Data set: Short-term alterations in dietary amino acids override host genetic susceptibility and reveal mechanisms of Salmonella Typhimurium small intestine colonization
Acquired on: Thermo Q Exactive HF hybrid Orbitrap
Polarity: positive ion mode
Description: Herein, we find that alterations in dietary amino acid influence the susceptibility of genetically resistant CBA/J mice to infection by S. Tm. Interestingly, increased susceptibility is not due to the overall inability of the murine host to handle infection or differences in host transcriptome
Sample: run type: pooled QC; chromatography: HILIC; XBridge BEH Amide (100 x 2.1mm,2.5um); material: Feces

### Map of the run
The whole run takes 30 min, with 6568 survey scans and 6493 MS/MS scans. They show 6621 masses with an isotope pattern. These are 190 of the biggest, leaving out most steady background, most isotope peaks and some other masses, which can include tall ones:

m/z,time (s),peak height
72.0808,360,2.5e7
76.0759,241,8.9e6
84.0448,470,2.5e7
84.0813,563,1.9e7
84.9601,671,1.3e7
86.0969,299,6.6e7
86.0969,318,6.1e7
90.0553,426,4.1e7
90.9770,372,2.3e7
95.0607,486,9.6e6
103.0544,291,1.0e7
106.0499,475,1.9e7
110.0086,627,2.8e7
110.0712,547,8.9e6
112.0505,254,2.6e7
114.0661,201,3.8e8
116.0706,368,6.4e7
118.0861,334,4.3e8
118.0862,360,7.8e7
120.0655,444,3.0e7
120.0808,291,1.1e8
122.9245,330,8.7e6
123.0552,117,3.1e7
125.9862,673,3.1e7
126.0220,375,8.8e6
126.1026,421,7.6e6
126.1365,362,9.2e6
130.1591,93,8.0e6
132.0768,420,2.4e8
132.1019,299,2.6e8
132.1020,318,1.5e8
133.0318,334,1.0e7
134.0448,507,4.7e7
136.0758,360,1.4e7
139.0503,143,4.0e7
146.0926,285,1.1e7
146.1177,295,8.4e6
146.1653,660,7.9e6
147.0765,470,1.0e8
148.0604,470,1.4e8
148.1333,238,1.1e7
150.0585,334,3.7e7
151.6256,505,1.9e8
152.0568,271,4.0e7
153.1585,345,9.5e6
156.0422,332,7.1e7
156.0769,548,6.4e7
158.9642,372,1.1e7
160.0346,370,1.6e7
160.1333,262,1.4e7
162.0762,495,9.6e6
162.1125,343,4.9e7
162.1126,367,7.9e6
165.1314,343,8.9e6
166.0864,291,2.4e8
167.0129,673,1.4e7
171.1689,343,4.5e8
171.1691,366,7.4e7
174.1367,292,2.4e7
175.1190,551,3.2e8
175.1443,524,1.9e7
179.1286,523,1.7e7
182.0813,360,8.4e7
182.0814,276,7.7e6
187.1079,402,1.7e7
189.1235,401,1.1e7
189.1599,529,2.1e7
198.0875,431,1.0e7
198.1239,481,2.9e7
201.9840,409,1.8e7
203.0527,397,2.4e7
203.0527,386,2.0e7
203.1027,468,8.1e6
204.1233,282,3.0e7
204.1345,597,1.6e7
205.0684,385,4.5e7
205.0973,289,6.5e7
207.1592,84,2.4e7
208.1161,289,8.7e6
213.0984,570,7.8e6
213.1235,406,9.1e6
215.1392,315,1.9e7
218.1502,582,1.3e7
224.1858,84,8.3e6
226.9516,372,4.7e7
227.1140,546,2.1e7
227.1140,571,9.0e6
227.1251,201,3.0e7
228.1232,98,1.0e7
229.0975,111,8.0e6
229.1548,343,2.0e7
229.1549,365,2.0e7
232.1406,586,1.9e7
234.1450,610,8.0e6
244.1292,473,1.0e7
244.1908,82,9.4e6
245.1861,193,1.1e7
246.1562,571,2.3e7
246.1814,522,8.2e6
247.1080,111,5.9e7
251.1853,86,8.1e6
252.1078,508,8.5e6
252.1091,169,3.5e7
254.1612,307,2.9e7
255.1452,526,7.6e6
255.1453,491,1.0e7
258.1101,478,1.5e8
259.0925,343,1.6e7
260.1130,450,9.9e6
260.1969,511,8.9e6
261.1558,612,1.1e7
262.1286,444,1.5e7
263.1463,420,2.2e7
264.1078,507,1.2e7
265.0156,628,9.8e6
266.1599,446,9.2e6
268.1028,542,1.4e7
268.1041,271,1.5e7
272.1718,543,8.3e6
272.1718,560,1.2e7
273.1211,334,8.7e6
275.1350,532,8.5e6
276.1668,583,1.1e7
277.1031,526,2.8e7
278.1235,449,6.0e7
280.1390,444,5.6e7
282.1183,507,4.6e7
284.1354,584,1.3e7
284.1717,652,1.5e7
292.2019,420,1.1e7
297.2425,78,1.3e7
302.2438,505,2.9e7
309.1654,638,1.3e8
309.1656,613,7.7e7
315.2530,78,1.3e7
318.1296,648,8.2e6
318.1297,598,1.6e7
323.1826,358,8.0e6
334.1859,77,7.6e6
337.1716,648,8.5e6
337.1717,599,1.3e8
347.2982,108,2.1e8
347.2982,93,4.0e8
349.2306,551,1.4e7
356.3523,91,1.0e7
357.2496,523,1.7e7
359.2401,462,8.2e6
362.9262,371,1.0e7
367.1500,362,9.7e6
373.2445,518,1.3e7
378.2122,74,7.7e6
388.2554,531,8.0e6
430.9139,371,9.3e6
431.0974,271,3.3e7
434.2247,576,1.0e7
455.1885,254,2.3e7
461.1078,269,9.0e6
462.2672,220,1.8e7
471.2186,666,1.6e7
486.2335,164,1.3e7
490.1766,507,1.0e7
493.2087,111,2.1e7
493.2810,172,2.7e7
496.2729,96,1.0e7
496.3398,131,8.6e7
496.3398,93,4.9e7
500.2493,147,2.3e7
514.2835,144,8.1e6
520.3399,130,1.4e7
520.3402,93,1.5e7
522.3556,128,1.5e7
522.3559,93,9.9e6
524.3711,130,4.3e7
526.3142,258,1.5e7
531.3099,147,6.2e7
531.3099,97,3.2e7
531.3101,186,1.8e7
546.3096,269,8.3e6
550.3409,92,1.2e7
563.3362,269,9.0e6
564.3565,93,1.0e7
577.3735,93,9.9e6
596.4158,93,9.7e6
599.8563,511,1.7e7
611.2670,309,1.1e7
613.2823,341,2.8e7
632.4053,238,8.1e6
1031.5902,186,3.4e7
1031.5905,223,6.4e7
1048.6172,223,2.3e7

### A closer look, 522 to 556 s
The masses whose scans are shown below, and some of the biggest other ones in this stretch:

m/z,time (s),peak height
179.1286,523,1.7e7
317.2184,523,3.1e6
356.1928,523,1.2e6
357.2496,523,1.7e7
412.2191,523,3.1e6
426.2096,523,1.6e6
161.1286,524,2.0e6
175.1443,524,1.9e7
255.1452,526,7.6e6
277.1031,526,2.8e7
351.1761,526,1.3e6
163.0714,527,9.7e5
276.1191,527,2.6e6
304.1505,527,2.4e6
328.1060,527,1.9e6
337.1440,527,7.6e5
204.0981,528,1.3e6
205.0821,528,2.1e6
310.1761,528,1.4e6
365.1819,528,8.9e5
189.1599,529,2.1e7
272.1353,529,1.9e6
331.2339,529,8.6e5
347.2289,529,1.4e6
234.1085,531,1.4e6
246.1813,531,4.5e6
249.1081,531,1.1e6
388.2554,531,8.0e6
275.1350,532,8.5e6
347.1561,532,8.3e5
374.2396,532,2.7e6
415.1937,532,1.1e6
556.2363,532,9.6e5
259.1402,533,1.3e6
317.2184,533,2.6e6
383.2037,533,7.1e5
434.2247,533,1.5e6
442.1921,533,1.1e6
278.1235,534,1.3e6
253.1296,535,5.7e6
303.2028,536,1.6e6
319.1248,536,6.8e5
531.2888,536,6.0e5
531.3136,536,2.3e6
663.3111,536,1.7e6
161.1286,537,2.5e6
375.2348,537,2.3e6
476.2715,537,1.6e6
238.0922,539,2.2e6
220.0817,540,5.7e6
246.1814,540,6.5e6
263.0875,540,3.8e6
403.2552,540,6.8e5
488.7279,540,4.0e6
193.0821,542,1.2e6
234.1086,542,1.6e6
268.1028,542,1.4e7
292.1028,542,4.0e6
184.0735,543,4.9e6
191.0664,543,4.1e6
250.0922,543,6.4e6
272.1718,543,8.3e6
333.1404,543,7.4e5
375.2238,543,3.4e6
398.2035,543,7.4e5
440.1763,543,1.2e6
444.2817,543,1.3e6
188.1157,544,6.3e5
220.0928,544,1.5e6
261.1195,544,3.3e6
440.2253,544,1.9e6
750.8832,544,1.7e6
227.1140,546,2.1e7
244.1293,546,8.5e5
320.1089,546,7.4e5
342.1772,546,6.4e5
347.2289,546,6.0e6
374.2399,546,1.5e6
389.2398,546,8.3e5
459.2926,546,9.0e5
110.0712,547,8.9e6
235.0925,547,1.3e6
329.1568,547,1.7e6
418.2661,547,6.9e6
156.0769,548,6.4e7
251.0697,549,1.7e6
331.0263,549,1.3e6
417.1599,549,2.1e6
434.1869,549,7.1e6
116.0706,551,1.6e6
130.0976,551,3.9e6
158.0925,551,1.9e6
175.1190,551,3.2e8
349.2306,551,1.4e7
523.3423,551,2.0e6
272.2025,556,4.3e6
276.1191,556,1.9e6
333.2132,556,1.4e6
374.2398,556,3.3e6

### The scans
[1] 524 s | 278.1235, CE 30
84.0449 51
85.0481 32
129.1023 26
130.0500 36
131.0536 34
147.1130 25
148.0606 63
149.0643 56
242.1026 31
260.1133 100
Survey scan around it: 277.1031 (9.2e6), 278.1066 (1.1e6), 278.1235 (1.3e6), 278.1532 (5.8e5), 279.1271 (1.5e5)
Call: C11H20NO7+; most likely C11H19NO7 as [M+H]+. No structure assigned.
Assigned peaks:
  84.0449 C4H6NO+ loss of C7H14O6
  130.0500 C5H8NO3+ loss of C6H12O4
  148.0606 C5H10NO4+ loss of C6H10O3
  242.1026 C11H16NO5+ loss of 2 H2O
  260.1133 C11H18NO6+ loss of H2O

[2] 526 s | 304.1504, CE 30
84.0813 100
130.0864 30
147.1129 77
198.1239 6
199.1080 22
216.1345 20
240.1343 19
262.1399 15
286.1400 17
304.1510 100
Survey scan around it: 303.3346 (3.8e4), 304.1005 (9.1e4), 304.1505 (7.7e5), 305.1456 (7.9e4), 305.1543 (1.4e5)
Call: C12H22N3O6+; most likely C12H21N3O6 as [M+H]+. No structure assigned.
Assigned peaks:
  84.0813 C5H10N+
  130.0864 C6H12NO2+ loss of C6H10N2O4
  147.1129 C6H15N2O2+ loss of C6H7NO4
  198.1239 C9H16N3O2+ loss of C3H6O4
  199.1080 C9H15N2O3+ loss of C3H7NO3
  216.1345 C9H18N3O3+ loss of C3H4O3
  240.1343 C11H18N3O3+ loss of CH2O2 + H2O
  262.1399 C10H20N3O5+ loss of C2H2O
  286.1400 C12H20N3O5+ loss of H2O
  304.1510 C12H22N3O6+ precursor

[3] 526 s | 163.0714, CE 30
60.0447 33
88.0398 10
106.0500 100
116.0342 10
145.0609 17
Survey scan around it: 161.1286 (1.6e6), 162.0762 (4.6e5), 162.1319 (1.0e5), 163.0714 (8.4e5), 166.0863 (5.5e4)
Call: Likely Glycyl-serine, NCC(=O)NC(CO)C(=O)O or a close isomer (C5H10N2O4, [M+H]+).
Assigned peaks:
  60.0447 C2H6NO+ loss of C3H5NO3
  88.0398 C3H6NO2+ loss of C2H5NO2
  106.0500 C3H8NO3+ loss of C2H3NO
  116.0342 C4H6NO3+ loss of CH5NO
  145.0609 C5H9N2O3+ loss of H2O

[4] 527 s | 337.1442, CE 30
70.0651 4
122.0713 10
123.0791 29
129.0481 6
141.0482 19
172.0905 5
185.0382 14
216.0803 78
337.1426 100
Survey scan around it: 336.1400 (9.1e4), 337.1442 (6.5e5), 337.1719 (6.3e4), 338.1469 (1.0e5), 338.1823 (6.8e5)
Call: Low-mass fragments fit 122.0713 C6H8N3+, 70.0651 C4H8N+. Candidate ion formulas, none certain: C14H21N6O2S+ 0.38.

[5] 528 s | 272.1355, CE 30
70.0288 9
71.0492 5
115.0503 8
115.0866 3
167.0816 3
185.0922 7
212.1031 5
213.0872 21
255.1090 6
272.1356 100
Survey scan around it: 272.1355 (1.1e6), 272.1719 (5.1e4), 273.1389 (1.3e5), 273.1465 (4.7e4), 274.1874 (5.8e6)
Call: C10H18N5O4+; most likely C10H17N5O4 as [M+H]+. No structure assigned. Likely class: Carboxylic acids and derivatives.
Assigned peaks:
  70.0288 C3H4NO+
  71.0492 C4H7O+
  115.0503 C4H7N2O2+ loss of C6H11N3O2
  115.0866 C5H11N2O+ loss of C5H7N3O3
  167.0816 C8H11N2O2+ loss of C2H7N3O2
  185.0922 C8H13N2O3+ loss of C2H5N3O
  212.1031 C9H14N3O3+ loss of CH4N2O
  213.0872 C9H13N2O4+ loss of CH5N3
  255.1090 C10H15N4O4+ loss of NH3
  272.1356 C10H18N5O4+ precursor

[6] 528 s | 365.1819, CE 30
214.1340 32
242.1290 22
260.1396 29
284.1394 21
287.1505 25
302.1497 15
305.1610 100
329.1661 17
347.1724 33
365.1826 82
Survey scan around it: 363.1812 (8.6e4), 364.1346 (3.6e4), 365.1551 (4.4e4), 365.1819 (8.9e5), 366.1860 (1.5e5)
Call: C17H25N4O5+; most likely C17H24N4O5 as [M+H]+. No structure assigned.
Assigned peaks:
  214.1340 C13H16N3+ loss of C4H9NO5
  242.1290 C14H16N3O+ loss of C3H9NO4
  260.1396 C14H18N3O2+ loss of C3H7NO3
  284.1394 C16H18N3O2+
  287.1505 C15H19N4O2+ loss of C2H6O3
  302.1497 C16H20N3O3+ loss of CH5NO2
  305.1610 C15H21N4O3+ loss of C2H4O2
  347.1724 C17H23N4O4+ loss of H2O
  365.1826 C17H25N4O5+ precursor

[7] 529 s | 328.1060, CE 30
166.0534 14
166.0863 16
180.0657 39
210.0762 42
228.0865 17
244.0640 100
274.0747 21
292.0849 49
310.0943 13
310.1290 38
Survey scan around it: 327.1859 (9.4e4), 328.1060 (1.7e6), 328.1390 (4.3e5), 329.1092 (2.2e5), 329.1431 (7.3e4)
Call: C11H22NO8S+; most likely C11H21NO8S as [M+H]+. No structure assigned.
Assigned peaks:
  166.0534 C5H12NO3S+ loss of C6H10O5
  166.0863 C9H12NO2+
  180.0657 C9H10NO3+
  210.0762 C10H12NO4+
  228.0865 C10H14NO5+
  244.0640 C10H14NO4S+
  274.0747 C11H16NO5S+ loss of 3 H2O
  292.0849 C11H18NO6S+ loss of 2 H2O

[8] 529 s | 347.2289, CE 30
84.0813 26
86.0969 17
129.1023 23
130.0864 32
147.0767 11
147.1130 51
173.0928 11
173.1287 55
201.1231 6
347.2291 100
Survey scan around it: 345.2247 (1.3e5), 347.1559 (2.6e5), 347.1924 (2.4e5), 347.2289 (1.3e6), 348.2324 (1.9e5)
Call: C15H31N4O5+; most likely C15H30N4O5 as [M+H]+. No structure assigned. Likely class: Polypeptides.
Assigned peaks:
  84.0813 C5H10N+
  86.0969 C5H12N+
  129.1023 C6H13N2O+
  130.0864 C6H12NO2+
  147.0767 C5H11N2O3+
  147.1130 C6H15N2O2+
  173.0928 C7H13N2O3+ loss of C8H18N2O2
  173.1287 C8H17N2O2+ loss of C7H14N2O3
  201.1231 C9H17N2O3+ loss of C6H14N2O2
  347.2291 C15H31N4O5+ precursor
Chance of each structure for C15H30N4O5 [M+H]+:
  isoleucylseryllysine, CCC(C)C(N)C(=O)NC(CO)C(=O)NC(CCCCN)C(=O)O, p=0.13
  Leu-Ser-Lys, CC(C)CC(N)C(=O)NC(CO)C(=O)NC(CCCCN)C(=O)O, p=0.09
  serylisoleucyllysine, CCC(C)C(NC(=O)C(N)CO)C(=O)NC(CCCCN)C(=O)O, p=0.06
  serylleucyllysine, CC(C)CC(NC(=O)C(N)CO)C(=O)NC(CCCCN)C(=O)O, p=0.05
  not listed, p=0.67

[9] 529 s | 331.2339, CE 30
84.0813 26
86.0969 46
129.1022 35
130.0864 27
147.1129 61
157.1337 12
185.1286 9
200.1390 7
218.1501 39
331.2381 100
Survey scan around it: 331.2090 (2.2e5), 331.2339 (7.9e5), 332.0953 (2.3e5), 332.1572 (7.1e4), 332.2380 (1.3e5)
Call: Level 3: related to the [M+H]+ ion of isoleucylisoleucyllysine, CCC(C)C(N)C(=O)NC(C(=O)NC(CCCCN)C(=O)O)C(C)CC, with -C3H6 (-42.0470 Da). Likely C15H30N4O4, observed as [M+H]+. Treat the relationship as a lead only.
Assigned peaks:
  84.0813 C5H10N+
  86.0969 C5H12N+
  129.1022 C6H13N2O+
  130.0864 C6H12NO2+
  147.1129 C6H15N2O2+ loss of C9H16N2O2
  157.1337 C8H17N2O+ loss of C7H14N2O3
  185.1286 C9H17N2O2+ loss of C6H14N2O2
  200.1390 C9H18N3O2+ loss of C6H13NO2
  218.1501 C9H20N3O3+ loss of C6H11NO
  331.2381 C15H31N4O4+ precursor

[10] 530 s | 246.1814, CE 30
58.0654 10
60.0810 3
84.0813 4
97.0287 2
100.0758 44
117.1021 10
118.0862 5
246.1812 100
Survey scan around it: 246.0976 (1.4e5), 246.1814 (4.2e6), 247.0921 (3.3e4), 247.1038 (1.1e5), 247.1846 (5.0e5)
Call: C11H24N3O3+; most likely C11H24N3O3 as [M]+. No structure assigned. Likely class: Carboxylic acids and derivatives.
Assigned peaks:
  58.0654 C3H8N+ loss of C8H16N2O3
  60.0810 C3H10N+ loss of C8H14N2O3
  84.0813 C5H10N+ loss of C6H14N2O3
  97.0287 C5H5O2+
  100.0758 C5H10NO+ loss of C6H14N2O2
  117.1021 C5H13N2O+ loss of C6H11NO2
  118.0862 C5H12NO2+ loss of C6H12N2O
  246.1812 C11H24N3O3+ precursor
Chance of each structure for C11H24N3O3 [M]+:
  C[N+](C)(C)CC(=O)NCCCCC(N)C(=O)O, p=0.22
  C[N+](C)(C)CC(=O)NC(CCCCN)C(=O)O (in silico), p=0.12
  not listed, p=0.66

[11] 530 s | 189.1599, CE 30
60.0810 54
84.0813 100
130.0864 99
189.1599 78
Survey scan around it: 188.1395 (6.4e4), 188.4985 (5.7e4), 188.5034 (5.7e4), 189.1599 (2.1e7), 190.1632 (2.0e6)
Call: Composition C9H21N2O2+; not identified further. Likely class: Carboxylic acids and derivatives.
Assigned peaks:
  60.0810 C3H10N+ loss of C6H11NO2
  84.0813 C5H10N+ loss of C4H11NO2
  130.0864 C6H12NO2+ loss of C3H9N
  189.1599 C9H21N2O2+ precursor

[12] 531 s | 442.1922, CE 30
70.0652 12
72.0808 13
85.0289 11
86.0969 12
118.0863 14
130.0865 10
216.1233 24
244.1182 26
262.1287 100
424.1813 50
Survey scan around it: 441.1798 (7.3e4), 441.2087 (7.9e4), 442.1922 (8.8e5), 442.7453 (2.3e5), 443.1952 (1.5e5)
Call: Composition C17H32NO12+; not identified further.
Assigned peaks:
  70.0652 C4H8N+
  72.0808 C4H10N+
  85.0289 C4H5O2+
  86.0969 C5H12N+
  118.0863 C5H12NO2+
  130.0865 C6H12NO2+
  216.1233 C10H18NO4+
  244.1182 C11H18NO5+ loss of C6H14O7
  262.1287 C11H20NO6+ loss of C6H12O6
  424.1813 C17H30NO11+ loss of H2O

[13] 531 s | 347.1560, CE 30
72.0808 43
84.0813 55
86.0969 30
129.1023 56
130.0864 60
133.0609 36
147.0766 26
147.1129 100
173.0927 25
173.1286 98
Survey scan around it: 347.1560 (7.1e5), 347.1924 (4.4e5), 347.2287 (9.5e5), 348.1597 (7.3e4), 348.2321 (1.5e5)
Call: C13H23N4O7+; most likely C13H22N4O7 as [M+H]+. No structure assigned.
Assigned peaks:
  72.0808 C4H10N+
  84.0813 C5H10N+
  86.0969 C5H12N+
  129.1023 C6H13N2O+
  130.0864 C6H12NO2+
  133.0609 C4H9N2O3+
  147.0766 C5H11N2O3+
  147.1129 C6H15N2O2+
  173.0927 C7H13N2O3+ loss of C6H10N2O4
  173.1286 C8H17N2O2+ loss of C5H6N2O5

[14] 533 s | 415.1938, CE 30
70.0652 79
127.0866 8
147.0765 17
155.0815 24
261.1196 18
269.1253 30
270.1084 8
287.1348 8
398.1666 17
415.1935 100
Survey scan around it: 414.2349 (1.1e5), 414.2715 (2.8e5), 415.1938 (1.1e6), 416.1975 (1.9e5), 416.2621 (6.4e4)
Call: C16H27N6O7+; most likely C16H26N6O7 as [M+H]+. No structure assigned.
Assigned peaks:
  70.0652 C4H8N+
  127.0866 C6H11N2O+
  147.0765 C5H11N2O3+
  155.0815 C7H11N2O2+
  261.1196 C9H17N4O5+ loss of C7H10N2O2
  269.1253 C11H17N4O4+ loss of C5H10N2O3
  270.1084 C11H16N3O5+ loss of C5H11N3O2
  287.1348 C11H19N4O5+ loss of C5H8N2O2
  398.1666 C16H24N5O7+ loss of NH3
  415.1935 C16H27N6O7+ precursor
Chance of each structure for C16H26N6O7 [M+H]+:
  NC(=O)CCC(NC(=O)C(CC(N)=O)NC(=O)CNC(=O)C1CCCN1)C(=O)O (in silico), p=0.20
  not listed, p=0.80

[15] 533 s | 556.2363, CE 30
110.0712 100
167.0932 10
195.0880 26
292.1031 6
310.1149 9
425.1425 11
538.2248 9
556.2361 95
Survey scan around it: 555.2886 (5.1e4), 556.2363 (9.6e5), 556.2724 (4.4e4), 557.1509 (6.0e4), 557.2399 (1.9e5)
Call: C22H34N7O10+; most likely C22H33N7O10 as [M+H]+. No structure assigned. Likely class: Polypeptides.
Assigned peaks:
  110.0712 C5H8N3+
  167.0932 C7H11N4O+
  195.0880 C8H11N4O2+
  292.1031 C11H18NO8+
  310.1149 C12H16N5O5+
  425.1425 C16H21N6O8+ loss of C6H13NO2
  538.2248 C22H32N7O9+ loss of H2O
  556.2361 C22H34N7O10+ precursor
Chance of each structure for C22H33N7O10 [M+H]+:
  CC(C)CC(NC(=O)C(CC(=O)O)NC(=O)C(CC(=O)O)NC(=O)CNC(=O)C(N)Cc1cnc[nH]1)C(=O)O (in silico), p=0.08
  CCC(C)C(NC(=O)C(CC(=O)O)NC(=O)C(CC(=O)O)NC(=O)CNC(=O)C(N)Cc1cnc[nH]1)C(=O)O (in silico), p=0.06
  not listed, p=0.86

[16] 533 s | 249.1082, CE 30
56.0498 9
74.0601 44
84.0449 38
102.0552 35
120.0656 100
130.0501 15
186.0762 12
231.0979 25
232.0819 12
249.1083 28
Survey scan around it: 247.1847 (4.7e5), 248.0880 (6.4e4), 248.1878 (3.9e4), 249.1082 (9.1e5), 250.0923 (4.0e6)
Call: Likely gamma-glutamylthreonine, CC(O)C(NC(=O)CCC(N)C(=O)O)C(=O)O (C9H16N2O6, [M+H]+). Likely class: Carboxylic acids and derivatives.
Assigned peaks:
  56.0498 C3H6N+ loss of C6H11NO6
  74.0601 C3H8NO+ loss of C6H9NO5
  84.0449 C4H6NO+ loss of C5H11NO5
  102.0552 C4H8NO2+ (*CCC(N)C(=O)O)
  120.0656 C4H10NO3+ (*NC(C(=O)O)C(C)O)
  130.0501 C5H8NO3+ (*C(=O)CCC(N)C(=O)O)
  186.0762 C8H12NO4+ loss of CH5NO2
  231.0979 C9H15N2O5+ loss of H2O
  232.0819 C9H14NO6+ loss of NH3
  249.1083 C9H17N2O6+ precursor
Chance of each structure for C9H16N2O6 [M+H]+:
  gamma-glutamylthreonine, CC(O)C(NC(=O)CCC(N)C(=O)O)C(=O)O, p=0.77
  not listed, p=0.23

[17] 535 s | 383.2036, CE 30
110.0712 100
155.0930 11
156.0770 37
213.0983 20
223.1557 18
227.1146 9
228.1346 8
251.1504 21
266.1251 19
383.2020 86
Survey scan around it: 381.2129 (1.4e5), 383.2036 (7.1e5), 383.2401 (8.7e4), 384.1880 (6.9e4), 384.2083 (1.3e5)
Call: Best ion formula, uncertain: C16H27N6O5+.
Assigned peaks:
  110.0712 C5H8N3+
  155.0930 C6H11N4O+
  156.0770 C6H10N3O2+
  213.0983 C8H13N4O3+ loss of C8H14N2O2
  223.1557 C11H19N4O+ loss of C5H8N2O4
  227.1146 C9H15N4O3+ loss of C7H12N2O2
  228.1346 C10H18N3O3+ loss of C6H9N3O2
  251.1504 C12H19N4O2+ loss of C4H8N2O3
  266.1251 C11H16N5O3+ loss of C5H11NO2
  383.2020 C16H27N6O5+ precursor
Chance of each structure for C16H26N6O5 [M+H]+:
  CC(C)CC(NC(=O)C(N)Cc1cnc[nH]1)C(=O)NC(CC(N)=O)C(=O)O, p=0.12
  CC(C)C(NC(=O)C(CCC(N)=O)NC(=O)C(N)Cc1cnc[nH]1)C(=O)O, p=0.09
  not listed, p=0.79

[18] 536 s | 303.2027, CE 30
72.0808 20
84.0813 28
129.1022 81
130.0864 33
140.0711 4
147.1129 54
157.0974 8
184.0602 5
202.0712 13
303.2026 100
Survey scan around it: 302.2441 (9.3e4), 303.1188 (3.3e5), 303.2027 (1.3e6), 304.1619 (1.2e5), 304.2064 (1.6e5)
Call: C13H27N4O4+; most likely C13H26N4O4 as [M+H]+. No structure assigned. Likely class: Polypeptides.
Assigned peaks:
  72.0808 C4H10N+
  84.0813 C5H10N+
  129.1022 C6H13N2O+ loss of C7H14N2O3
  130.0864 C6H12NO2+ loss of C7H15N3O2
  140.0711 C7H10NO2+ loss of C6H17N3O2
  147.1129 C6H15N2O2+ loss of C7H12N2O2
  157.0974 C7H13N2O2+ loss of C6H14N2O2
  303.2026 C13H27N4O4+ precursor
Chance of each structure for C13H26N4O4 [M+H]+:
  glycylvalyllysine, CC(C)C(NC(=O)CN)C(=O)NC(CCCCN)C(=O)O, p=0.48
  not listed, p=0.52

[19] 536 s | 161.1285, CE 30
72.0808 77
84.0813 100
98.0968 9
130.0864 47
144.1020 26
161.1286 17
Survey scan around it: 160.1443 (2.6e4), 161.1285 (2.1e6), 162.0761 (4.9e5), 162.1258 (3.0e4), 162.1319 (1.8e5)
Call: Composition C7H17N2O2+; not identified further. Likely class: Carboxylic acids and derivatives.
Assigned peaks:
  72.0808 C4H10N+ loss of C3H7NO2
  84.0813 C5H10N+ loss of C2H7NO2
  98.0968 C6H12N+ loss of CH5NO2
  130.0864 C6H12NO2+ loss of CH5N
  144.1020 C7H14NO2+ loss of NH3
  161.1286 C7H17N2O2+ precursor

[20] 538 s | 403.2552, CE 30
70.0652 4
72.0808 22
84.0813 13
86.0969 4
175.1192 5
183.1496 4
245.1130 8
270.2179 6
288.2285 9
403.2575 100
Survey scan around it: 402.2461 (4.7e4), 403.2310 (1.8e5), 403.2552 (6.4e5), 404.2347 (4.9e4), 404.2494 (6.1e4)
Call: Best ion formula, uncertain: C18H35N4O6+.
Assigned peaks:
  70.0652 C4H8N+
  72.0808 C4H10N+
  84.0813 C5H10N+
  86.0969 C5H12N+
  175.1192 C6H15N4O2+
  183.1496 C10H19N2O+
  245.1130 C10H17N2O5+ loss of C8H18N2O
  270.2179 C14H28N3O2+ loss of C4H7NO4
  288.2285 C14H30N3O3+ loss of C4H5NO3
  403.2575 C18H35N4O6+ precursor

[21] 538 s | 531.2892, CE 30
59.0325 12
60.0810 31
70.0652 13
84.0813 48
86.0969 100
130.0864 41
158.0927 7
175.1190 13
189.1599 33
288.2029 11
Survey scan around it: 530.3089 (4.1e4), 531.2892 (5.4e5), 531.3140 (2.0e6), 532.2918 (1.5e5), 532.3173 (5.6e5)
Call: Candidate ion formulas, none certain: C21H39N8O8+ 0.99. The first would be C21H38N8O8 as [M+H]+. Assuming C21H39N8O8+: assigned ions: 288.2029 C12H26N5O3+, 189.1599 C9H21N2O2+, 175.1190 C6H15N4O2+, 158.0927 C6H12N3O2+, 130.0864 C6H12NO2+, 86.0969 C5H12N+, 84.0813 C5H10N+, 70.0652 C4H8N+, 60.0810 C3H10N+. The spectrum may be mixed.

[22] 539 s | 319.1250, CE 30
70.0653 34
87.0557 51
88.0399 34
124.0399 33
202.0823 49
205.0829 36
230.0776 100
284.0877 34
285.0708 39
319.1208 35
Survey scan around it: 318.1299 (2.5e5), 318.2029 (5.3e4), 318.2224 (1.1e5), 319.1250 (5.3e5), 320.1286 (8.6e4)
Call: Tentatively Asn-Asp-Ala, CC(NC(=O)C(CC(=O)O)NC(=O)C(N)CC(N)=O)C(=O)O or a related isomer (C11H18N4O7, [M+H]+). Likely class: Polypeptides.
Assigned peaks:
  70.0653 C4H8N+
  87.0557 C3H7N2O+
  88.0399 C3H6NO2+
  124.0399 C6H6NO2+ loss of C5H13N3O5
  202.0823 C7H12N3O4+ loss of C4H7NO3
  205.0829 C7H13N2O5+ loss of C4H6N2O2
  230.0776 C8H12N3O5+ loss of C3H7NO2
  284.0877 C11H14N3O6+ loss of H2O + NH3

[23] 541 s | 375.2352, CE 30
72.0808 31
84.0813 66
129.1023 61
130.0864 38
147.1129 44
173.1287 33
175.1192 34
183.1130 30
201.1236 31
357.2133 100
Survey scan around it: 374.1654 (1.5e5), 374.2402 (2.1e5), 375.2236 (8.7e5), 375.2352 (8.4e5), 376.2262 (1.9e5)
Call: Low-mass fragments fit 173.1287 C8H17N2O2+, 147.1129 C6H15N2O2+, 130.0864 C6H12NO2+, 129.1023 C6H13N2O+, 84.0813 C5H10N+, 72.0808 C4H10N+. Often a marker: 84.0813 (lysine or pipecolate immonium); isomers are possible. The spectrum may be mixed.

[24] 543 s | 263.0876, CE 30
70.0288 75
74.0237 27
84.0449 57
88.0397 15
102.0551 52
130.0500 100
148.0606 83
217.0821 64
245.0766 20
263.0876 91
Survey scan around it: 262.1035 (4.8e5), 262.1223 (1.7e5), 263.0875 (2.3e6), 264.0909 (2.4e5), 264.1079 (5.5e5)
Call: C9H15N2O7+; most likely C9H14N2O7 as [M+H]+. No structure assigned.
Assigned peaks:
  70.0288 C3H4NO+ loss of C6H11NO6
  74.0237 C2H4NO2+ loss of C7H11NO5
  84.0449 C4H6NO+ loss of C5H9NO6
  88.0397 C3H6NO2+ loss of C6H9NO5
  102.0551 C4H8NO2+ loss of C5H7NO5
  130.0500 C5H8NO3+ loss of C4H7NO4
  148.0606 C5H10NO4+ loss of C4H5NO3
  217.0821 C8H13N2O5+ loss of CH2O2
  245.0766 C9H13N2O6+ loss of H2O
  263.0876 C9H15N2O7+ precursor
Chance of each structure for C9H14N2O7 [M+H]+:
  beta-Asp-Glu, NC(CC(=O)NC(CCC(=O)O)C(=O)O)C(=O)O, p=0.28
  Asp-Glu, NC(CC(=O)O)C(=O)NC(CCC(=O)O)C(=O)O, p=0.04
  not listed, p=0.68

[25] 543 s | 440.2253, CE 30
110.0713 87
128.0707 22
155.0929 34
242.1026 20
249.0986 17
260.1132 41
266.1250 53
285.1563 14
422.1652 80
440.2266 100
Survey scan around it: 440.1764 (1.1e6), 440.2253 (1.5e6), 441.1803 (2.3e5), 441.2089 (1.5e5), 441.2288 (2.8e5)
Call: C18H30N7O6+; most likely C18H29N7O6 as [M+H]+. No structure assigned. Likely class: Polypeptides.
Assigned peaks:
  110.0713 C5H8N3+
  128.0707 C6H10NO2+
  155.0929 C6H11N4O+
  242.1026 C11H16NO5+ loss of C7H14N6O
  249.0986 C11H13N4O3+ loss of C7H17N3O3
  260.1132 C11H18NO6+ loss of C7H12N6
  266.1250 C11H16N5O3+ loss of C7H14N2O3
  285.1563 C12H21N4O4+ loss of C6H9N3O2
  440.2266 C18H30N7O6+ precursor
Chance of each structure for C18H29N7O6 [M+H]+:
  CC(C)C(NC(=O)CNC(=O)C(CCC(N)=O)NC(=O)C(N)Cc1cnc[nH]1)C(=O)O (in silico), p=0.22
  not listed, p=0.78

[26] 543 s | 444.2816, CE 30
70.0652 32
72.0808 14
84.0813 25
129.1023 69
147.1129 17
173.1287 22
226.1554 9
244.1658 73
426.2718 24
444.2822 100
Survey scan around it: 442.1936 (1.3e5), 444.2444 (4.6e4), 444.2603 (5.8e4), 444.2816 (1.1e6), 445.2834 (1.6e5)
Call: C20H38N5O6+; most likely C20H37N5O6 as [M+H]+. No structure assigned. Likely class: Polypeptides.
Assigned peaks:
  70.0652 C4H8N+
  72.0808 C4H10N+
  84.0813 C5H10N+
  129.1023 C6H13N2O+
  147.1129 C6H15N2O2+
  173.1287 C8H17N2O2+
  226.1554 C11H20N3O2+
  244.1658 C11H22N3O3+
  426.2718 C20H36N5O5+ loss of H2O
  444.2822 C20H38N5O6+ precursor

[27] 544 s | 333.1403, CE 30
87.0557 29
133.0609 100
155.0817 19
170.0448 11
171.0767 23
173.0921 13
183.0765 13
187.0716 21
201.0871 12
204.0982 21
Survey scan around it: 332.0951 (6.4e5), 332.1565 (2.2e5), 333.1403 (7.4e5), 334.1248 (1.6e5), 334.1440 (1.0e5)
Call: C12H21N4O7+; most likely C12H20N4O7 as [M+H]+. No structure assigned.
Assigned peaks:
  87.0557 C3H7N2O+
  133.0609 C4H9N2O3+
  155.0817 C7H11N2O2+ loss of C5H10N2O5
  170.0448 C7H8NO4+ loss of C5H13N3O3
  171.0767 C7H11N2O3+ loss of C5H10N2O4
  173.0921 C7H13N2O3+ loss of C5H8N2O4
  183.0765 C8H11N2O3+ loss of C4H10N2O4
  187.0716 C7H11N2O4+ loss of C5H10N2O3
  201.0871 C8H13N2O4+ loss of C4H8N2O3
  204.0982 C7H14N3O4+ loss of C5H7NO3
Chance of each structure for C12H20N4O7 [M+H]+:
  Glu-Ala-Asn, CC(NC(=O)C(N)CCC(=O)O)C(=O)NC(CC(N)=O)C(=O)O, p=0.48
  not listed, p=0.52

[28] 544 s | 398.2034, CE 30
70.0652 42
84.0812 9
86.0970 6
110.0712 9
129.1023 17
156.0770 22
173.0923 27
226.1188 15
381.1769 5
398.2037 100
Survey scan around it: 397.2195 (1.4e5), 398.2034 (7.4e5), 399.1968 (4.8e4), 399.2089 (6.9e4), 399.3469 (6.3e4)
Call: Best ion formula, uncertain: C17H28N5O6+.
Assigned peaks:
  70.0652 C4H8N+
  84.0812 C5H10N+
  86.0970 C5H12N+
  110.0712 C5H8N3+
  129.1023 C6H13N2O+
  156.0770 C6H10N3O2+
  173.0923 C7H13N2O3+
  226.1188 C10H16N3O3+ loss of C7H12N2O3
  381.1769 C17H25N4O6+ loss of NH3
  398.2037 C17H28N5O6+ precursor

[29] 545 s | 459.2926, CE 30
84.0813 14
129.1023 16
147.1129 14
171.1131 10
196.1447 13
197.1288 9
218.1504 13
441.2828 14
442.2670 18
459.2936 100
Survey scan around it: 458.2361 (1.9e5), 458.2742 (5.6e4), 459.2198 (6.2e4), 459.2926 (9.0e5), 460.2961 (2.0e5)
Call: C20H39N6O6+; most likely C20H38N6O6 as [M+H]+. No structure assigned. Likely class: Polypeptides.
Assigned peaks:
  84.0813 C5H10N+
  129.1023 C6H13N2O+
  147.1129 C6H15N2O2+
  171.1131 C8H15N2O2+
  196.1447 C10H18N3O+
  197.1288 C10H17N2O2+
  218.1504 C9H20N3O3+
  441.2828 C20H37N6O5+ loss of H2O
  442.2670 C20H36N5O6+ loss of NH3
  459.2936 C20H39N6O6+ precursor
Chance of each structure for C20H38N6O6 [M+H]+:
  CC(C)CC(NC(=O)C(N)CCC(N)=O)C(=O)NC(C)C(=O)NC(CCCCN)C(=O)O (in silico), p=0.09
  CCC(C)C(NC(=O)C(N)CCC(N)=O)C(=O)NC(C)C(=O)NC(CCCCN)C(=O)O (in silico), p=0.04
  not listed, p=0.87

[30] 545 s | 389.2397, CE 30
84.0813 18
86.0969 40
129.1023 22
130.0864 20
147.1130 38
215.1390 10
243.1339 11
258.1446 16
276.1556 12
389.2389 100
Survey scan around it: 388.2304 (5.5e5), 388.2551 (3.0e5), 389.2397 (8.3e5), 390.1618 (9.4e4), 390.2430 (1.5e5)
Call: Tentatively glutamylleucyllysine, CC(C)CC(NC(=O)C(N)CCC(=O)O)C(=O)NC(CCCCN)C(=O)O or a related isomer (C17H32N4O6, [M+H]+). Likely class: Polypeptides.
Assigned peaks:
  84.0813 C5H10N+
  86.0969 C5H12N+
  129.1023 C6H13N2O+
  130.0864 C6H12NO2+
  147.1130 C6H15N2O2+
  215.1390 C10H19N2O3+ loss of C7H14N2O3
  243.1339 C11H19N2O4+ loss of C6H14N2O2
  258.1446 C11H20N3O4+ loss of C6H13NO2
  276.1556 C11H22N3O5+ loss of C6H11NO
  389.2389 C17H33N4O6+ precursor
Chance of each structure for C17H32N4O6 [M+H]+:
  glutamylleucyllysine, CC(C)CC(NC(=O)C(N)CCC(=O)O)C(=O)NC(CCCCN)C(=O)O, p=0.11
  leucylglutamyllysine, CC(C)CC(N)C(=O)NC(CCC(=O)O)C(=O)NC(CCCCN)C(=O)O, p=0.09
  glutamylisoleucyllysine, CCC(C)C(NC(=O)C(N)CCC(=O)O)C(=O)NC(CCCCN)C(=O)O, p=0.06
  IEK, CCC(C)C(N)C(=O)NC(CCC(=O)O)C(=O)NC(CCCCN)C(=O)O, p=0.04
  not listed, p=0.70

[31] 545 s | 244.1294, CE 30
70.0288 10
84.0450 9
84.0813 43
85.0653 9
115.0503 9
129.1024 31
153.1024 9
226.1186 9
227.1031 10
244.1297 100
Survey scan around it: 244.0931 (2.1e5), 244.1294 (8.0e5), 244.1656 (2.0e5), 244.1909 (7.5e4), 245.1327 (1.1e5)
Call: Composition C10H18N3O4+; not identified further.
Assigned peaks:
  70.0288 C3H4NO+ loss of C7H14N2O3
  84.0450 C4H6NO+ loss of C6H12N2O3
  84.0813 C5H10N+ loss of C5H8N2O4
  85.0653 C5H9O+ loss of C5H9N3O3
  115.0503 C4H7N2O2+ loss of C6H11NO2
  129.1024 C6H13N2O+ loss of C4H5NO3
  153.1024 C8H13N2O+ loss of C2H5NO3
  226.1186 C10H16N3O3+ loss of H2O
  227.1031 C10H15N2O4+ loss of NH3
  244.1297 C10H18N3O4+ precursor

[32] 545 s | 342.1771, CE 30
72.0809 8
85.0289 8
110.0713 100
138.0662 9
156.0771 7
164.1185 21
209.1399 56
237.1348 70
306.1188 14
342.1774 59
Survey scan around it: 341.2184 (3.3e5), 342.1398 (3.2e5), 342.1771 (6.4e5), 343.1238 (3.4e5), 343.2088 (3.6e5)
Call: C14H24N5O5+; most likely C14H23N5O5 as [M+H]+. No structure assigned. Likely class: Polypeptides.
Assigned peaks:
  72.0809 C4H10N+
  85.0289 C4H5O2+
  110.0713 C5H8N3+
  138.0662 C6H8N3O+
  156.0771 C6H10N3O2+ loss of C8H14N2O3
  164.1185 C9H14N3+ loss of C5H10N2O5
  209.1399 C10H17N4O+ loss of C4H7NO4
  237.1348 C11H17N4O2+ loss of C3H7NO3
  342.1774 C14H24N5O5+ precursor
Chance of each structure for C14H23N5O5 [M+H]+:
  CC(C)C(NC(=O)C(N)Cc1cnc[nH]1)C(=O)NC(CO)C(=O)O, p=0.48
  not listed, p=0.52

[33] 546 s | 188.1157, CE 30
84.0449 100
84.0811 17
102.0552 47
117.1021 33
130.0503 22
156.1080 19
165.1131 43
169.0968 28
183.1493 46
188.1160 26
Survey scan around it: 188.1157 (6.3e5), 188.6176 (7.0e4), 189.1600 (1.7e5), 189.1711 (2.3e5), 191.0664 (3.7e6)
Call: Low-mass fragments fit 130.0503 C5H8NO3+, 117.1021 C5H13N2O+, 84.0811 C5H10N+. Often a marker: 84.0811 (lysine or pipecolate immonium); isomers are possible.

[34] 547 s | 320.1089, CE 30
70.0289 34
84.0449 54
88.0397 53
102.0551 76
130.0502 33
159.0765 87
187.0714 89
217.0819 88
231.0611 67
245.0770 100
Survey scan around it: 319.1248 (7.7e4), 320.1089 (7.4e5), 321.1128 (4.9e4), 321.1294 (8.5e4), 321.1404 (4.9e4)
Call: C11H18N3O8+; most likely C11H17N3O8 as [M+H]+. No structure assigned.
Assigned peaks:
  70.0289 C3H4NO+
  84.0449 C4H6NO+
  88.0397 C3H6NO2+
  102.0551 C4H8NO2+
  130.0502 C5H8NO3+ loss of C6H10N2O5
  159.0765 C6H11N2O3+ loss of C5H7NO5
  187.0714 C7H11N2O4+ loss of C4H7NO4
  217.0819 C8H13N2O5+ loss of C3H5NO3
  231.0611 C8H11N2O6+ loss of C3H7NO2
  245.0770 C9H13N2O6+ loss of C2H5NO2

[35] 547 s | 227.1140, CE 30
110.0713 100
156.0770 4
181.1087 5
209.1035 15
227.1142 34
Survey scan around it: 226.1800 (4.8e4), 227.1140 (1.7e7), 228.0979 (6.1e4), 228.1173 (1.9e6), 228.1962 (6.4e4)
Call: C9H15N4O3+; most likely C9H14N4O3 as [M+H]+. No structure assigned. Likely class: Carboxylic acids and derivatives.
Assigned peaks:
  110.0713 C5H8N3+ loss of C4H7NO3
  156.0770 C6H10N3O2+ loss of C3H5NO
  181.1087 C8H13N4O+ loss of CH2O2
  209.1035 C9H13N4O2+ loss of H2O
  227.1142 C9H15N4O3+ precursor
Chance of each structure for C9H14N4O3 [M+H]+:
  Alanylhistidine, CC(N)C(=O)NC(Cc1cnc[nH]1)C(=O)O, p=0.26
  CC(NC(=O)C(N)Cc1cnc[nH]1)C(=O)O, p=0.04
  Carnosine, NCCC(=O)NC(Cc1cnc[nH]1)C(=O)O, p=0.03
  not listed, p=0.67

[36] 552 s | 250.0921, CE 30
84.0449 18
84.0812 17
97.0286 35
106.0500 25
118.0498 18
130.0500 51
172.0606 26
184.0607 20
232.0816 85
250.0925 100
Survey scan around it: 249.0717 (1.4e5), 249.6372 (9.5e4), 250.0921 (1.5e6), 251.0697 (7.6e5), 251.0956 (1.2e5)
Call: Composition C9H16NO7+; not identified further.
Assigned peaks:
  84.0449 C4H6NO+ loss of C5H10O6
  84.0812 C5H10N+ loss of C4H6O7
  97.0286 C5H5O2+ loss of C4H11NO5
  106.0500 C3H8NO3+ loss of C6H8O4
  118.0498 C4H8NO3+ loss of C5H8O4
  130.0500 C5H8NO3+ loss of C4H8O4
  172.0606 C7H10NO4+ loss of C2H6O3
  184.0607 C8H10NO4+
  232.0816 C9H14NO6+ loss of H2O
  250.0925 C9H16NO7+ precursor
Chance of each structure for C9H17NO8 [M+H-H2O]+:
  N-(1-Deoxy-1-fructosyl)serine, O=C(O)C(CO)NCC1(O)OC(CO)C(O)C1O, p=0.06
  O=C(O)C(CO)NCC(=O)C(O)C(O)C(O)CO, p=0.05
  O=C(O)C(CO)NCC1(O)OCC(O)C(O)C1O, p=0.05
  O=CC(NC(CO)C(=O)O)C(O)C(O)C(O)CO (in silico), p=0.03
  not listed, p=0.81

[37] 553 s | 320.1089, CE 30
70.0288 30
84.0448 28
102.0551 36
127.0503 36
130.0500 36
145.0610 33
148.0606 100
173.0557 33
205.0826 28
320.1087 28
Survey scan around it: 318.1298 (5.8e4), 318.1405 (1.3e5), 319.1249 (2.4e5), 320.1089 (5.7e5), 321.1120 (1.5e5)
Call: C11H18N3O8+; most likely C11H17N3O8 as [M+H]+. No structure assigned.
Assigned peaks:
  70.0288 C3H4NO+
  84.0448 C4H6NO+
  102.0551 C4H8NO2+
  127.0503 C5H7N2O2+ loss of C6H11NO6
  130.0500 C5H8NO3+ loss of C6H10N2O5
  145.0610 C5H9N2O3+ loss of C6H9NO5
  148.0606 C5H10NO4+ loss of C6H8N2O4
  173.0557 C6H9N2O4+ loss of C5H9NO4
  205.0826 C7H13N2O5+ loss of C4H5NO3
  320.1087 C11H18N3O8+ precursor
Chance of each structure for C11H17N3O8 [M+H]+:
  Asp-Gly-Glu, NC(CC(=O)O)C(=O)NCC(=O)NC(CCC(=O)O)C(=O)O, p=0.26
  NC(CC(=O)NCC(=O)NC(CCC(=O)O)C(=O)O)C(=O)O (in silico), p=0.04
  not listed, p=0.70

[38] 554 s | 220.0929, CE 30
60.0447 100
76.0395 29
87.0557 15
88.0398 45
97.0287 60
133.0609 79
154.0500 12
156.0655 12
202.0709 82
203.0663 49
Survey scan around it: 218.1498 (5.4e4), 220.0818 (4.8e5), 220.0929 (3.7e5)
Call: C7H14N3O5+; most likely C7H13N3O5 as [M+H]+. No structure assigned.
Assigned peaks:
  60.0447 C2H6NO+ loss of C5H8N2O4
  76.0395 C2H6NO2+ loss of C5H8N2O3
  87.0557 C3H7N2O+ loss of C4H7NO4
  88.0398 C3H6NO2+ loss of C4H8N2O3
  97.0287 C5H5O2+ loss of C2H9N3O3
  133.0609 C4H9N2O3+ loss of C3H5NO2
  203.0663 C7H11N2O5+ loss of NH3

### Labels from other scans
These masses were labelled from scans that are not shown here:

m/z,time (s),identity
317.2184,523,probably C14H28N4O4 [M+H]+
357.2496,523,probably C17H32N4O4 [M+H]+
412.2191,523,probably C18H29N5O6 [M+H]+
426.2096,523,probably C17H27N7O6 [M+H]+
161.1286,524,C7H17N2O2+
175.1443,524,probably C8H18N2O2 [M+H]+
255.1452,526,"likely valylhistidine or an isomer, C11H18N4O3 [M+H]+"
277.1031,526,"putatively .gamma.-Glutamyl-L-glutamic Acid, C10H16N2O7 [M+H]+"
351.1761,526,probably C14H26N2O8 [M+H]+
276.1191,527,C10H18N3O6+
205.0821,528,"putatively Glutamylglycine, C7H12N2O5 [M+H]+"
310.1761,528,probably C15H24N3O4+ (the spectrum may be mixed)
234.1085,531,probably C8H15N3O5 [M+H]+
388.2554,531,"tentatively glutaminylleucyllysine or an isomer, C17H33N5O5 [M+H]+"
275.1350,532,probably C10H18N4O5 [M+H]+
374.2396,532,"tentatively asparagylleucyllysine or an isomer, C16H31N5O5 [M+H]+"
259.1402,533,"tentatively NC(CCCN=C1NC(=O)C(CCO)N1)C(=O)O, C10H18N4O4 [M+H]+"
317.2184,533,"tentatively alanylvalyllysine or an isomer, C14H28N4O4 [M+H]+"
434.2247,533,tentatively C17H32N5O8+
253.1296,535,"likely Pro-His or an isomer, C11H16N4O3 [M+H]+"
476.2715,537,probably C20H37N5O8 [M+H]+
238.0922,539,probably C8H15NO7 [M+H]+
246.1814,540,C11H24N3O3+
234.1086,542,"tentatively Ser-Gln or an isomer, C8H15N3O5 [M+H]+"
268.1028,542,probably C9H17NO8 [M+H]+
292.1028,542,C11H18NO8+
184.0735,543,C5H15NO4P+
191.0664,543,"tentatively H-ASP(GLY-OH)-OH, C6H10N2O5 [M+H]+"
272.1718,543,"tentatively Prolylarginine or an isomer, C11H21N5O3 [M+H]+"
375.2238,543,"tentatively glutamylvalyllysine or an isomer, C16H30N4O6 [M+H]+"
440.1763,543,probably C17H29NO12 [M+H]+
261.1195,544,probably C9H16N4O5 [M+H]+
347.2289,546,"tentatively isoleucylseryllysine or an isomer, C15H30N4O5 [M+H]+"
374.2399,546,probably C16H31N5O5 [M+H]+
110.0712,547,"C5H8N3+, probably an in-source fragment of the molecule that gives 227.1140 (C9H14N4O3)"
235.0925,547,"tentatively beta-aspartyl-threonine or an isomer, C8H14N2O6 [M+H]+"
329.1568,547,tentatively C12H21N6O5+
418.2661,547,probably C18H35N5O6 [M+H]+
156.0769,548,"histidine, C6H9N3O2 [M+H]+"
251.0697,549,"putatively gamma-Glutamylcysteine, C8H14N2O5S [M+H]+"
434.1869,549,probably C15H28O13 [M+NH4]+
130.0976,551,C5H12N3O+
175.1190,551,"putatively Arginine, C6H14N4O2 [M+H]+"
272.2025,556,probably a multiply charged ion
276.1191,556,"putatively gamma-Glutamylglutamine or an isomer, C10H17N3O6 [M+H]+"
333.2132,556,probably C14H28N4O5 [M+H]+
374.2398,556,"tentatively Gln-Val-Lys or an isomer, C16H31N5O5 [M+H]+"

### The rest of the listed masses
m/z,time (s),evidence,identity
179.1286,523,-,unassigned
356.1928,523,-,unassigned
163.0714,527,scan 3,"likely Glycyl-serine or an isomer, C5H10N2O4 [M+H]+"
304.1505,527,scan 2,probably C12H21N3O6 [M+H]+
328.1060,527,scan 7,probably C11H21NO8S [M+H]+
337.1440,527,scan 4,unassigned
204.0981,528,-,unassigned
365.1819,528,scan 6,probably C17H24N4O5 [M+H]+
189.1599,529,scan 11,C9H21N2O2+
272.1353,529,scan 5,probably C10H17N5O4 [M+H]+
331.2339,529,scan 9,probably C15H30N4O4 [M+H]+
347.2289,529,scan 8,probably C15H30N4O5 [M+H]+
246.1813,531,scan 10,probably C11H24N3O3 [M]+
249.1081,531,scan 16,"likely gamma-glutamylthreonine, C9H16N2O6 [M+H]+"
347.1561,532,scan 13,probably C13H22N4O7 [M+H]+
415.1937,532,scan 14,probably C16H26N6O7 [M+H]+
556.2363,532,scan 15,probably C22H33N7O10 [M+H]+
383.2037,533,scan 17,tentatively C16H27N6O5+
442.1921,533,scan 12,C17H32NO12+
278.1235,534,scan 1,probably C11H19NO7 [M+H]+
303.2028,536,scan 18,probably C13H26N4O4 [M+H]+
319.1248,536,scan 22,"tentatively Asn-Asp-Ala or an isomer, C11H18N4O7 [M+H]+"
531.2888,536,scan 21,unassigned
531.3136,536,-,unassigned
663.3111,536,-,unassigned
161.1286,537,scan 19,C7H17N2O2+
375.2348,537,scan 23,unassigned
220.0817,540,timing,probably [M+H-H2O]+ of the molecule that gives 238.0922 (C8H15NO7)
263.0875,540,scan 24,probably C9H14N2O7 [M+H]+
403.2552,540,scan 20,tentatively C18H35N4O6+
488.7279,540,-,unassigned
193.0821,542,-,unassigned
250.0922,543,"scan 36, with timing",probably [M+H-H2O]+ of the molecule that gives 268.1028 (C9H17NO8)
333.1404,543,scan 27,probably C12H20N4O7 [M+H]+
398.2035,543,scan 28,tentatively C17H28N5O6+
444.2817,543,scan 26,probably C20H37N5O6 [M+H]+
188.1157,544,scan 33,unassigned
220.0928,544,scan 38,probably C7H13N3O5 [M+H]+
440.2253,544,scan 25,probably C18H29N7O6 [M+H]+
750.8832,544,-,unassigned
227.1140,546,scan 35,probably C9H14N4O3 [M+H]+
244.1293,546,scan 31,C10H18N3O4+
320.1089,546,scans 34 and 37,probably C11H17N3O8 [M+H]+
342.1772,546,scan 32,probably C14H23N5O5 [M+H]+
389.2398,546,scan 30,"tentatively glutamylleucyllysine or an isomer, C17H32N4O6 [M+H]+"
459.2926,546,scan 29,probably C20H38N6O6 [M+H]+
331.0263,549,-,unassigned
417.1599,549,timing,probably [M+H]+ of the molecule that gives 434.1869 (C15H28O13)
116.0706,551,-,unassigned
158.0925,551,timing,probably [M+H-NH3]+ of the molecule that gives 175.1190 (putatively Arginine)
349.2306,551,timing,probably [2M+H]+ of the molecule that gives 175.1190 (putatively Arginine)
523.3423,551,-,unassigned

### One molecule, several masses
- At 539 s, 2 masses probably come from one molecule, C8H15NO7: 238.0922 [M+H]+ and 220.0817 [M+H-H2O]+.
- At 542 s, 2 masses probably come from one molecule, C9H17NO8: 268.1028 [M+H]+ and 250.0922 [M+H-H2O]+.
- At 546 s, 2 masses probably come from one molecule, C9H14N4O3: 227.1140 [M+H]+ and 110.0712 fragment.
- At 549 s, 2 masses probably come from one molecule, C15H28O13: 434.1869 [M+NH4]+ and 417.1599 [M+H]+.
- At 551 s, 3 masses probably come from one molecule, putatively Arginine (C6H14N4O2): 175.1190 [M+H]+, 349.2306 [2M+H]+ and 158.0925 [M+H-NH3]+.